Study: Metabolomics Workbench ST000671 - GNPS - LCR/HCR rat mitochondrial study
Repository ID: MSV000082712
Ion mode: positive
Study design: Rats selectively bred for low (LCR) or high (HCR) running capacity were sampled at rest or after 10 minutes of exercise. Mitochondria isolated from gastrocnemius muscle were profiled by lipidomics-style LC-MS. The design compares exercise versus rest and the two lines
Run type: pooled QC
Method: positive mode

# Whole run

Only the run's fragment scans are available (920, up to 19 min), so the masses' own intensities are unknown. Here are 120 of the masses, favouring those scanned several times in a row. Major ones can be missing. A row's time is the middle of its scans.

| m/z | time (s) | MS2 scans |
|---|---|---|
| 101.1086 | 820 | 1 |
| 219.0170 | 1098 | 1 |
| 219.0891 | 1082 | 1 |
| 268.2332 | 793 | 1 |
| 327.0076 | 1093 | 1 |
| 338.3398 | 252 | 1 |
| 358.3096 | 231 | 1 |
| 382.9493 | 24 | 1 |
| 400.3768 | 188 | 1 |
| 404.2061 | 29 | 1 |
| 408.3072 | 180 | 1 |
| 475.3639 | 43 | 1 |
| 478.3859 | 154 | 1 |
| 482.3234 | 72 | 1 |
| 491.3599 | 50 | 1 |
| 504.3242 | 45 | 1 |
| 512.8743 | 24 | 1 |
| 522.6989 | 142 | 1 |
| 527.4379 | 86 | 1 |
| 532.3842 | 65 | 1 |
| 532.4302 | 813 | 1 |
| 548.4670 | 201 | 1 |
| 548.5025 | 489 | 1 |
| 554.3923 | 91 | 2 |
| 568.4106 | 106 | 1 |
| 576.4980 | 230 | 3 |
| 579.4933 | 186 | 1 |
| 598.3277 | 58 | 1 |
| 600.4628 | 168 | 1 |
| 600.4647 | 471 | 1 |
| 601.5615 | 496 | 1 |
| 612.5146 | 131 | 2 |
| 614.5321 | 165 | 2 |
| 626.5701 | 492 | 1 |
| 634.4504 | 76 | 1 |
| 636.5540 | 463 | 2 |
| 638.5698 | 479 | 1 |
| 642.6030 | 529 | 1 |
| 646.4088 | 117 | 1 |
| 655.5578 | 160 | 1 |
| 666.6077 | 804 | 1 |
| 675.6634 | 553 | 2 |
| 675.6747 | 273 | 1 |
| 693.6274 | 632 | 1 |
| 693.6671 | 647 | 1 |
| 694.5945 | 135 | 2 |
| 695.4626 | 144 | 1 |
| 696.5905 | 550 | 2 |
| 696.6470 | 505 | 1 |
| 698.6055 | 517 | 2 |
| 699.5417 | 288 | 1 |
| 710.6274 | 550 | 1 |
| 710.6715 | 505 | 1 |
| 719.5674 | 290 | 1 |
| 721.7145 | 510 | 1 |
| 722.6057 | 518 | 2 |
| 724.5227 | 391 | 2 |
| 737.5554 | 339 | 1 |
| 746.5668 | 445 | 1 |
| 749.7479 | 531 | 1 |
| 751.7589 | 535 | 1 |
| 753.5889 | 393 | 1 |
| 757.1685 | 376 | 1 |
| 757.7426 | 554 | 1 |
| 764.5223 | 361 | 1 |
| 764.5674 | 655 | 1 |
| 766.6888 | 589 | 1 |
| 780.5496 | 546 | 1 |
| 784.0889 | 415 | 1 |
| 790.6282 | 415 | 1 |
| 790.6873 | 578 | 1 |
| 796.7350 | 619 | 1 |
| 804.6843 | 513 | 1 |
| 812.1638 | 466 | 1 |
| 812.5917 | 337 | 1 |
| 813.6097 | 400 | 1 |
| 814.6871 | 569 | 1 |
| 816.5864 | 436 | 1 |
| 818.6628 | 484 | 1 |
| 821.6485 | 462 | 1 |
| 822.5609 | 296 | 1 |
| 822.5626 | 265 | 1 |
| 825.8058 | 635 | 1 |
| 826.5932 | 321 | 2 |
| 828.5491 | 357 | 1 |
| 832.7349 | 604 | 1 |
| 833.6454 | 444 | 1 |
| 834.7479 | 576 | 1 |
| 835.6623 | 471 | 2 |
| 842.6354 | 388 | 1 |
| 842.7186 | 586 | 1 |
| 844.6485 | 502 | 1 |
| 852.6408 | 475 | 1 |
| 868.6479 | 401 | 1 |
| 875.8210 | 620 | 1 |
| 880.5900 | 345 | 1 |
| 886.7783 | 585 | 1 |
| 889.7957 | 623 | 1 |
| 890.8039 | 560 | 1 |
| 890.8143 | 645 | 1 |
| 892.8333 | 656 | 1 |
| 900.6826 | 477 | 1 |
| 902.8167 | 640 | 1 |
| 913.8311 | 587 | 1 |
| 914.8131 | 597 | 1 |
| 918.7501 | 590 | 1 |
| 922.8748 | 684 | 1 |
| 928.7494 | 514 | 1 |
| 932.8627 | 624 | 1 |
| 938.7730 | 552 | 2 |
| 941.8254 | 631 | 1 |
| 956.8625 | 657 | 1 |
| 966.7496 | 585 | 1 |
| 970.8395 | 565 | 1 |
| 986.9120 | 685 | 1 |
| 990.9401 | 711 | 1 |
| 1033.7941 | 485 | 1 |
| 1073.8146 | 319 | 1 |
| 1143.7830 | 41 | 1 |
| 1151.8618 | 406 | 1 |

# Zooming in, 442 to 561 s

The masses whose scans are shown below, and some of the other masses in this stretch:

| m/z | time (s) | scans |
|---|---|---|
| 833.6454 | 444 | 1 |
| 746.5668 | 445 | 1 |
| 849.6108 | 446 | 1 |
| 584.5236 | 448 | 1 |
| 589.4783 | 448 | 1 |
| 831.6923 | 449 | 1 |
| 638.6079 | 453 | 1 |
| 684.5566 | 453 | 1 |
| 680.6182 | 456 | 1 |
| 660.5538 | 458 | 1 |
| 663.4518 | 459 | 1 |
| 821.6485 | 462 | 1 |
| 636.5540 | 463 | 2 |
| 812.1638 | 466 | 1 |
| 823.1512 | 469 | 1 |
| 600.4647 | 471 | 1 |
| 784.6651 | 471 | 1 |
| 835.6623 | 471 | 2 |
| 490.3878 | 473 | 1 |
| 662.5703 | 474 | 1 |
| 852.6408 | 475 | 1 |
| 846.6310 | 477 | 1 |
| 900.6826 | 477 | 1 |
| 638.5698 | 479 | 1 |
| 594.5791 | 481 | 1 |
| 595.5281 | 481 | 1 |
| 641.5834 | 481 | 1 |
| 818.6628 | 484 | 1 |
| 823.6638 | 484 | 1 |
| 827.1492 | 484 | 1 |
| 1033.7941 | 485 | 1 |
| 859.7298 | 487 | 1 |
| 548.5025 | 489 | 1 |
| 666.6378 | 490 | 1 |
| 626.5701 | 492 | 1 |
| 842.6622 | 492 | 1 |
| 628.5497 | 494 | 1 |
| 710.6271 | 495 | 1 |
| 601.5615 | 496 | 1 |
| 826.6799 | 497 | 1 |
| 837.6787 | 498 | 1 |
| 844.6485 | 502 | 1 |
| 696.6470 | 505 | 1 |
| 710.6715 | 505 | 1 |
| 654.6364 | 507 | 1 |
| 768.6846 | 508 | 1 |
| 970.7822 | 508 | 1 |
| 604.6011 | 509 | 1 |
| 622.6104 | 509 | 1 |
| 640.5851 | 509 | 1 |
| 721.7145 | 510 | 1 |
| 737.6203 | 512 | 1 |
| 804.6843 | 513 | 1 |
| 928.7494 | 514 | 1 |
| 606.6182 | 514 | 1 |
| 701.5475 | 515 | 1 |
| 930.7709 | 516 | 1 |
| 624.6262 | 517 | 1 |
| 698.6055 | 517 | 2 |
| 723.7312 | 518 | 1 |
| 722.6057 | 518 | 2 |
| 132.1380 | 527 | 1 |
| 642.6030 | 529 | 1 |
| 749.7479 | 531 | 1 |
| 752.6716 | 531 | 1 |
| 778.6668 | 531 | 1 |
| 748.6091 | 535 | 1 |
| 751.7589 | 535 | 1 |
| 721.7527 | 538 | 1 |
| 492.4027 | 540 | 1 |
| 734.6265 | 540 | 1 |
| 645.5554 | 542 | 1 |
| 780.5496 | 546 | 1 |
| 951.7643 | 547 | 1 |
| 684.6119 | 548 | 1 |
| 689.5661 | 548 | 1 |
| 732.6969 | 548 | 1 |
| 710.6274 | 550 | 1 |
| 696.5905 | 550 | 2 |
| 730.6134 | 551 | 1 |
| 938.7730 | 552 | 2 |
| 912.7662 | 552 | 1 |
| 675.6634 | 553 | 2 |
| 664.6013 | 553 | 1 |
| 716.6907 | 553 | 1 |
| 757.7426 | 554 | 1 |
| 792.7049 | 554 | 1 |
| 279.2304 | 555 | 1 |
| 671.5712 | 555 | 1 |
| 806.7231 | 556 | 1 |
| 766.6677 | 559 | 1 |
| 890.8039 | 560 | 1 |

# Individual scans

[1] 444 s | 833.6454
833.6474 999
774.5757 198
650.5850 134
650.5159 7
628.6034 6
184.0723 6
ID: Lipid SM 42:3;O2 (C47H91N2O6P, [M+Na]+); chains and positions are not fixed. Estimated probability 0.97.
Peak assignments:
- 774.5757: C44H82NNaO6P+
- 833.6474: precursor

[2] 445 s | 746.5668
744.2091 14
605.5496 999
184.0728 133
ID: Ion formula C41H81NO8P+; adduct and structure open. Estimated probability 0.97. Class: Glycerophospholipids.
Peak assignments:
- 184.0728: C5H15NO4P+
- 605.5496: C39H73O4+

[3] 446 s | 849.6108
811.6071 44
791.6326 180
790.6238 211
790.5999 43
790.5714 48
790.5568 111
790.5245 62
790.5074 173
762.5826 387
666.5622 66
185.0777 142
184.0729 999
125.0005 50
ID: Probably PC 40:7, C48H82NO8P, as [M+NH4]+. Estimated probability 0.80.
Peak assignments:
- 125.0005: C2H6O4P+
- 184.0729: C5H15NO4P+
- 790.5714: C46H81NO7P+

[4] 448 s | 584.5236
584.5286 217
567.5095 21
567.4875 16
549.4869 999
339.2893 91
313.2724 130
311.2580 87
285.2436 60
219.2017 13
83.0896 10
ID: Likely formula C35H66O5 ([M+NH4]+, ion C35H70NO5+). Estimated probability 0.99.
Peak assignments:
- 285.2436: C17H33O3+
- 311.2580: C19H35O3+
- 313.2724: C19H37O3+
- 339.2893: C21H39O3+
- 549.4869: C35H65O4+
- 584.5286: precursor

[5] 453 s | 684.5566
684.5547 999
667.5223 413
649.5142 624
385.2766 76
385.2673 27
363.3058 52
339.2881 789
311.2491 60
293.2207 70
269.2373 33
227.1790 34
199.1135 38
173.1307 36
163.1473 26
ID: Ion formula C43H74NO5+; adduct and structure open.

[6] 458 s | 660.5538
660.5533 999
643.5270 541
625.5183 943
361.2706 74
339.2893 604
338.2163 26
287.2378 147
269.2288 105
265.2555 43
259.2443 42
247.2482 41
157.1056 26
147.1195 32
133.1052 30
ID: [M+NH4]+ of DG 18:1_20:4, C41H70O5 (rule-based lipid annotation). Double-bond positions are not determined.
Peak assignments:
- 287.2378: C20H31O+
- 339.2893: C21H39O3+
- 625.5183: C41H69O4+
- 643.5270: C41H71O5+
- 660.5533: precursor

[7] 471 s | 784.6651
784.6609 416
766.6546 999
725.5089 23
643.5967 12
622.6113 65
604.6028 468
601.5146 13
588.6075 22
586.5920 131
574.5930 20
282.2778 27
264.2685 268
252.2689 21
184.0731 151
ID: Likely formula C46H89NO8 ([M+H]+, ion C46H90NO8+). Estimated probability 1.00. Class: Sphingolipids.
Peak assignments:
- 264.2685: C18H34N+
- 586.5920: C40H76NO+
- 604.6028: C40H78NO2+
- 622.6113: C40H80NO3+
- 766.6546: C46H88NO7+
- 784.6609: precursor

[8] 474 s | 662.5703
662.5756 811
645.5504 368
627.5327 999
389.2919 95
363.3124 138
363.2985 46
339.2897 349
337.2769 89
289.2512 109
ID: Likely formula C41H72O5 ([M+NH4]+, ion C41H76NO5+). Estimated probability 0.95. Class: Glycerolipids.
Peak assignments:
- 289.2512: C20H33O+
- 339.2897: C21H39O3+
- 363.3124: C20H43O5+
- 627.5327: C41H71O4+
- 645.5504: C41H73O5+
- 662.5756: precursor

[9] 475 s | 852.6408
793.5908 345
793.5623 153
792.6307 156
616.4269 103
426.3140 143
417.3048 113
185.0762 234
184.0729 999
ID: Tentative composition C49H91NO8P+. Estimated probability 0.72.
Peak assignments:
- 184.0729: C5H15NO4P+
- 417.3048: C29H39NO+•
- 792.6307: C47H87NO6P+

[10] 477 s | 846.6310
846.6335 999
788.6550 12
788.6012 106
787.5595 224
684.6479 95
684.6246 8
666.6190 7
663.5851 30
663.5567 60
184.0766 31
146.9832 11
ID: Likely formula C48H90NO7P ([M+Na]+, ion C48H90NNaO7P+). Estimated probability 0.72.
Peak assignments:
- 146.9832: C4H4O4P+
- 184.0766: C12H10NO+
- 787.5595: C45H81NaO7P+
- 846.6335: precursor

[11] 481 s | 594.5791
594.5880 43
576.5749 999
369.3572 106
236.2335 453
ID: Ion formula C38H76NO3+; adduct and structure open. Estimated probability 0.95.
Peak assignments:
- 576.5749: C38H74NO2+
- 594.5880: precursor

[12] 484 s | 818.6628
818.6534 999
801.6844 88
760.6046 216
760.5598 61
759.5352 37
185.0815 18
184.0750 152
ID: [M+H]+ of PC 38:0, C46H92NO8P (rule-based lipid annotation).
Peak assignments:
- 184.0750: C12H10NO+
- 185.0815: C9H13O4+

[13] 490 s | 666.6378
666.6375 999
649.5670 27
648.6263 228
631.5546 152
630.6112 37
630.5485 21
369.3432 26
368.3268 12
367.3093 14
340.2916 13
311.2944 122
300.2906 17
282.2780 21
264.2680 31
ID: Likely formula C42H83NO4 ([M+H]+, ion C42H84NO4+). Estimated probability 0.95. Class: Sphingolipids.
Peak assignments:
- 264.2680: C18H34N+
- 282.2780: C18H36NO+
- 300.2906: C18H38NO2+
- 311.2944: C20H39O2+
- 648.6263: C42H82NO3+
- 666.6375: precursor

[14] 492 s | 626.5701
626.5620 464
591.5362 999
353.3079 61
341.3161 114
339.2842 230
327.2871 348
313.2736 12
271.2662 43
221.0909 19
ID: Likely formula C38H72O5 ([M+NH4]+, ion C38H76NO5+). Estimated probability 0.99. Class: Glycerolipids.
Peak assignments:
- 327.2871: C20H39O3+
- 591.5362: C38H71O4+

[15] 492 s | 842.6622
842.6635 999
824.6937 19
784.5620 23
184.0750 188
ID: Likely formula C48H92NO8P ([M+H]+, ion C48H93NO8P+). Estimated probability 0.92.
Peak assignments:
- 184.0750: C12H10NO+
- 842.6635: precursor

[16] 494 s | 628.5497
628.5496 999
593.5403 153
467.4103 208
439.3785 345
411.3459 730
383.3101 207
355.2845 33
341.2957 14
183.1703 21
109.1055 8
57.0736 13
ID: Ion formula C37H74NO6+; adduct and structure open. Estimated probability 1.00. Class: Glycerolipids.
Peak assignments:
- 355.2845: C21H39O4+
- 411.3459: C25H47O4+
- 439.3785: C27H51O4+
- 467.4103: C29H55O4+
- 628.5496: precursor

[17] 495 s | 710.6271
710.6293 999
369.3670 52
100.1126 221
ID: Tentative composition C43H84NO6+. Estimated probability 0.53.
Peak assignments:
- 100.1126: C6H14N+
- 710.6293: precursor

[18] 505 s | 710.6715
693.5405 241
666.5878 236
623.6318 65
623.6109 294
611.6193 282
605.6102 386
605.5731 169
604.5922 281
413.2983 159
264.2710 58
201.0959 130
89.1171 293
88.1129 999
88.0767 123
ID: Fragments with one fitting formula: 88.1129 C5H14N+, 88.0767 C4H10NO+.

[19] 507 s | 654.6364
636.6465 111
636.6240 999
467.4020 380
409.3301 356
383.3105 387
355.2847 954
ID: Tentative composition C41H84NO4+.

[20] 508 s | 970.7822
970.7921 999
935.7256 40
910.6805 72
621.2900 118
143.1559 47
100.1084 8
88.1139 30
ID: Tentative composition C63H104NO6+.

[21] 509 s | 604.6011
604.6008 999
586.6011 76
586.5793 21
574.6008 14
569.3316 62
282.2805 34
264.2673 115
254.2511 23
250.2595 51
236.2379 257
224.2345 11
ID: Tentative composition C40H78NO2+. This ion alone may not settle the call. Estimated probability 0.83.
Peak assignments:
- 236.2379: C16H30N+
- 264.2673: C18H34N+
- 282.2805: C18H36NO+
- 604.6008: precursor

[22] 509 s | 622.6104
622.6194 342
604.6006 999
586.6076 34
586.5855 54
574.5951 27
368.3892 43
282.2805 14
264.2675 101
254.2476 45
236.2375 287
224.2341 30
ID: Ion formula C40H80NO3+; adduct and structure open. Estimated probability 1.00. Class: Sphingolipids.
Peak assignments:
- 236.2375: C16H30N+
- 254.2476: C16H32NO+
- 264.2675: C18H34N+
- 368.3892: C24H50NO+
- 604.6006: C40H78NO2+
- 622.6194: precursor

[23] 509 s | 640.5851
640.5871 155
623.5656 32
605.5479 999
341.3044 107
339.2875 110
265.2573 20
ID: Likely formula C39H74O5 ([M+NH4]+, ion C39H78NO5+). Estimated probability 1.00. Class: Glycerolipids.
Peak assignments:
- 339.2875: C21H39O3+
- 341.3044: C21H41O3+
- 605.5479: C39H73O4+
- 640.5871: precursor

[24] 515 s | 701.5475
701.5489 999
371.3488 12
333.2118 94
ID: Ion formula C45H74NaO4+; adduct and structure open. This ion alone may not settle the call.

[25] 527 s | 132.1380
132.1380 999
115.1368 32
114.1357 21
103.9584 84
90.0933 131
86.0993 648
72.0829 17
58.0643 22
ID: Tentative composition C7H18NO+. The call may need more than this one scan.

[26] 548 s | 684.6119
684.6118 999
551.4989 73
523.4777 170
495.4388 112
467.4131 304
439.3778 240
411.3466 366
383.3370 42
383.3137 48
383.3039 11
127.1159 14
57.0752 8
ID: Lipid: TG 38:0 (C41H78O6, [M+NH4]+). Sum composition; the individual chains are not resolved.
Peak assignments:
- 383.3137: C23H43O4+
- 411.3466: C25H47O4+
- 439.3778: C27H51O4+
- 467.4131: C29H55O4+
- 495.4388: C31H59O4+
- 684.6118: precursor

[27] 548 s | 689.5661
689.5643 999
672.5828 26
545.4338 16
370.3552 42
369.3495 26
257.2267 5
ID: Comes out with scan 26, and together they fit one molecule, C41H78O6, as [M+NH4]+ there and [M+Na]+ here. That would make the ion C41H78NaO6+.
Peak assignments:
- 257.2267: C19H29+
- 689.5643: precursor

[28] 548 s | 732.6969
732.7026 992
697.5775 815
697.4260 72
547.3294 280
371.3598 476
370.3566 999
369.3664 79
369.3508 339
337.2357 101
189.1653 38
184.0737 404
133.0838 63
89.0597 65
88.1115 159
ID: Fragments with one fitting formula: 89.0597 C4H9O2+, 88.1115 C5H14N+.

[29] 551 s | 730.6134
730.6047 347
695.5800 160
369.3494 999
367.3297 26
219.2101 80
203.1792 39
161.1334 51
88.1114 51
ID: Probably CE 22:6;O, C49H76O3, as [M+NH4]+. Estimated probability 0.83.
Peak assignments:
- 161.1334: C12H17+
- 219.2101: C16H27+
- 369.3494: C27H45+
- 695.5800: C49H75O2+

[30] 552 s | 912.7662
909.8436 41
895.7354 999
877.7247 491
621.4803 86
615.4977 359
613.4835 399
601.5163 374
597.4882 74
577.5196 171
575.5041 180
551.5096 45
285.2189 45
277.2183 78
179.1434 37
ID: Tentative composition C57H102NO7+.
Peak assignments:
- 277.2183: C18H29O2+
- 575.5041: C37H67O4+
- 577.5196: C37H69O4+
- 597.4882: C39H65O4+
- 601.5163: C39H69O4+
- 613.4835: C39H65O5+
- 615.4977: C39H67O5+
- 877.7247: C57H97O6+
- 895.7354: C57H99O7+

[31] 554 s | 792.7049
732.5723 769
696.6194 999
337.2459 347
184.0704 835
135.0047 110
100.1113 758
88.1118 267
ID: Fragments with one fitting formula: 100.1113 C6H14N+, 88.1118 C5H14N+.

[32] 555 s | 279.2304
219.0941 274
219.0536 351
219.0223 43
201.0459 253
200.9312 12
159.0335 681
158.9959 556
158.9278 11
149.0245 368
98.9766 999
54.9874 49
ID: Tentative composition C18H31O2+. The call may need more than this one scan. Some main peaks are unassigned, so the spectrum may be mixed.

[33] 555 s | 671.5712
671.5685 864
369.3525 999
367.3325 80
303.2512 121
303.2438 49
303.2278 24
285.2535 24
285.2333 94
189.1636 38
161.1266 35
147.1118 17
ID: Ranked ion formulas (unconfirmed): C42H75N2O4+ 0.21.

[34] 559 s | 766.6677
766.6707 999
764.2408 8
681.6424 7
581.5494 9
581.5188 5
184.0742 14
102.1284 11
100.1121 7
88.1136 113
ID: Fragments with one fitting formula: 102.1284 C6H16N+, 100.1121 C6H14N+.

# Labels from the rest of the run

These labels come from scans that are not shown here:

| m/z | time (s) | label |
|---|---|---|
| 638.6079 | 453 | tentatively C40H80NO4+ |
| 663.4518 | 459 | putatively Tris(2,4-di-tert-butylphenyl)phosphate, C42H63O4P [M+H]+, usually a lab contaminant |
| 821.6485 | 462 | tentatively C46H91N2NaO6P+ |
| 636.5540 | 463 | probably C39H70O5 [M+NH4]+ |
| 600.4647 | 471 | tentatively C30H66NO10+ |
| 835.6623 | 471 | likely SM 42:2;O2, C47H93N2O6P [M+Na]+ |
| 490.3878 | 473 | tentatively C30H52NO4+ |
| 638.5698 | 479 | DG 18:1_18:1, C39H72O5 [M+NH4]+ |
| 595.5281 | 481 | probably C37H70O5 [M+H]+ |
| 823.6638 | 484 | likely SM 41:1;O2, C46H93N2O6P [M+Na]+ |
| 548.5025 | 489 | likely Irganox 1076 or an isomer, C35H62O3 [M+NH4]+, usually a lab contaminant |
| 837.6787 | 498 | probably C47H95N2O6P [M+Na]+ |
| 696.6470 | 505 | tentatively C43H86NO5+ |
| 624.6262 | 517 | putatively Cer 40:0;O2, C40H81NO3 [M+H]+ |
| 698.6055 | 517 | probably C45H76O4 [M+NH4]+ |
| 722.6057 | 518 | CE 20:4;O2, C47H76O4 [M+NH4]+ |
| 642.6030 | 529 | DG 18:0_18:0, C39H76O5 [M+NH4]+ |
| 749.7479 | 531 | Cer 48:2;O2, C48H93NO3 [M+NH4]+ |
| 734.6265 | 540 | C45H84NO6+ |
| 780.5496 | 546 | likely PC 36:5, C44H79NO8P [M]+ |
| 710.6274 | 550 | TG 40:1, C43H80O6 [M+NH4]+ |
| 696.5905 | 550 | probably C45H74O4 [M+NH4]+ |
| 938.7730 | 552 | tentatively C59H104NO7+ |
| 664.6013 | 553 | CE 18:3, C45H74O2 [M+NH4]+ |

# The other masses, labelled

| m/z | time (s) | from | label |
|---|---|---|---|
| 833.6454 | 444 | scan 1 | SM 42:3;O2, C47H91N2O6P [M+Na]+ |
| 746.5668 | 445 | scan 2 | C41H81NO8P+ |
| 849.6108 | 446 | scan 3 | likely PC 40:7, C48H82NO8P [M+NH4]+ |
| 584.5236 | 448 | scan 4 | probably C35H66O5 [M+NH4]+ |
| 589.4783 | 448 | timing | probably [M+Na]+ of the molecule that gives 584.5236 (C35H66O5) |
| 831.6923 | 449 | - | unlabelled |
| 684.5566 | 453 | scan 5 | probably C43H74NO5+ |
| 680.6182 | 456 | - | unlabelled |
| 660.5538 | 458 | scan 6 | DG 18:1_20:4, C41H70O5 [M+NH4]+ |
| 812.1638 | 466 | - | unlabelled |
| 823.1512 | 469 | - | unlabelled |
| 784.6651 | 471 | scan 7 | probably C46H89NO8 [M+H]+ |
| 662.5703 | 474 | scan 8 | probably C41H72O5 [M+NH4]+ |
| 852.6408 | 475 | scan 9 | tentatively C49H91NO8P+ |
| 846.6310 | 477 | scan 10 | probably C48H90NO7P [M+Na]+ |
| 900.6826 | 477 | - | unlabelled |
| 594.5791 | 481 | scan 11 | C38H76NO3+ |
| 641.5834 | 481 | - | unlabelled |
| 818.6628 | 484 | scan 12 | PC 38:0, C46H92NO8P [M+H]+ |
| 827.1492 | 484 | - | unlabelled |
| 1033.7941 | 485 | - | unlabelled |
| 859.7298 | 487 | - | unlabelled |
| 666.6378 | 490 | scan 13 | probably C42H83NO4 [M+H]+ |
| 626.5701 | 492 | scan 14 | probably C38H72O5 [M+NH4]+ |
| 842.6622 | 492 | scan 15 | probably C48H92NO8P [M+H]+ |
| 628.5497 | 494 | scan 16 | C37H74NO6+ |
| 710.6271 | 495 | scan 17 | tentatively C43H84NO6+ |
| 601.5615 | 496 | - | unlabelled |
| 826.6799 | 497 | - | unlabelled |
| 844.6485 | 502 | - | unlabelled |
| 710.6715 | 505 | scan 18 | unlabelled |
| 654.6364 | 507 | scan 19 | tentatively C41H84NO4+ |
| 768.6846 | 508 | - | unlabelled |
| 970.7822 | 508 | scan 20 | tentatively C63H104NO6+ |
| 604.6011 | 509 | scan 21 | tentatively C40H78NO2+ |
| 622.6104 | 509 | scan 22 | C40H80NO3+ |
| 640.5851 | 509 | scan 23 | probably C39H74O5 [M+NH4]+ |
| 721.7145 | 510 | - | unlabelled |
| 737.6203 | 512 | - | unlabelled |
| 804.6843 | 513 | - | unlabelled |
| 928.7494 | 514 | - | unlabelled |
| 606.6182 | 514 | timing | probably [M+H-H2O]+ of the molecule that gives 624.6262 (putatively Cer 40:0;O2) |
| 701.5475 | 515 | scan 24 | probably C45H74NaO4+ |
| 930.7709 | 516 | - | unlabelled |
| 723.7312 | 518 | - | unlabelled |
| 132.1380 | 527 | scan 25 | tentatively C7H18NO+ |
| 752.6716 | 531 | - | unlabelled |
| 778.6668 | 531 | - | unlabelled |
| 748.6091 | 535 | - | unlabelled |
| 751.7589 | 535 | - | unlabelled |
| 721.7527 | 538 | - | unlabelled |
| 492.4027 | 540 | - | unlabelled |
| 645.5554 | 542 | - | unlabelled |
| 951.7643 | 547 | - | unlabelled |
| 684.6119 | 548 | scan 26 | TG 38:0, C41H78O6 [M+NH4]+ |
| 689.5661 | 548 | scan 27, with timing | probably [M+Na]+ of the molecule that gives 684.6119 (TG 38:0) |
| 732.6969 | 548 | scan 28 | unlabelled |
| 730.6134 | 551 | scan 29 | likely CE 22:6;O, C49H76O3 [M+NH4]+ |
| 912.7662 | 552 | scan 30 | tentatively C57H102NO7+ |
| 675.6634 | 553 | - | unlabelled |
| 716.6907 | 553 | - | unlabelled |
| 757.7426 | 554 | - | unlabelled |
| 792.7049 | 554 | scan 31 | unlabelled |
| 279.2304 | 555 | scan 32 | tentatively C18H31O2+ (the spectrum may be mixed) |
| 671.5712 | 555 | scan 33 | unlabelled |
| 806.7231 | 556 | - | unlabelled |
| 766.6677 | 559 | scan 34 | unlabelled |
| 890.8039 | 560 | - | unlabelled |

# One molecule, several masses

- At 448 s, 2 masses probably come from one molecule, C35H66O5: 584.5236 [M+NH4]+ and 589.4783 [M+Na]+.
- At 517 s, 2 masses probably come from one molecule, putatively Cer 40:0;O2 (C40H81NO3): 624.6262 [M+H]+ and 606.6182 [M+H-H2O]+.
- At 548 s, 2 masses probably come from one molecule, TG 38:0 (C41H78O6): 684.6119 [M+NH4]+ and 689.5661 [M+Na]+.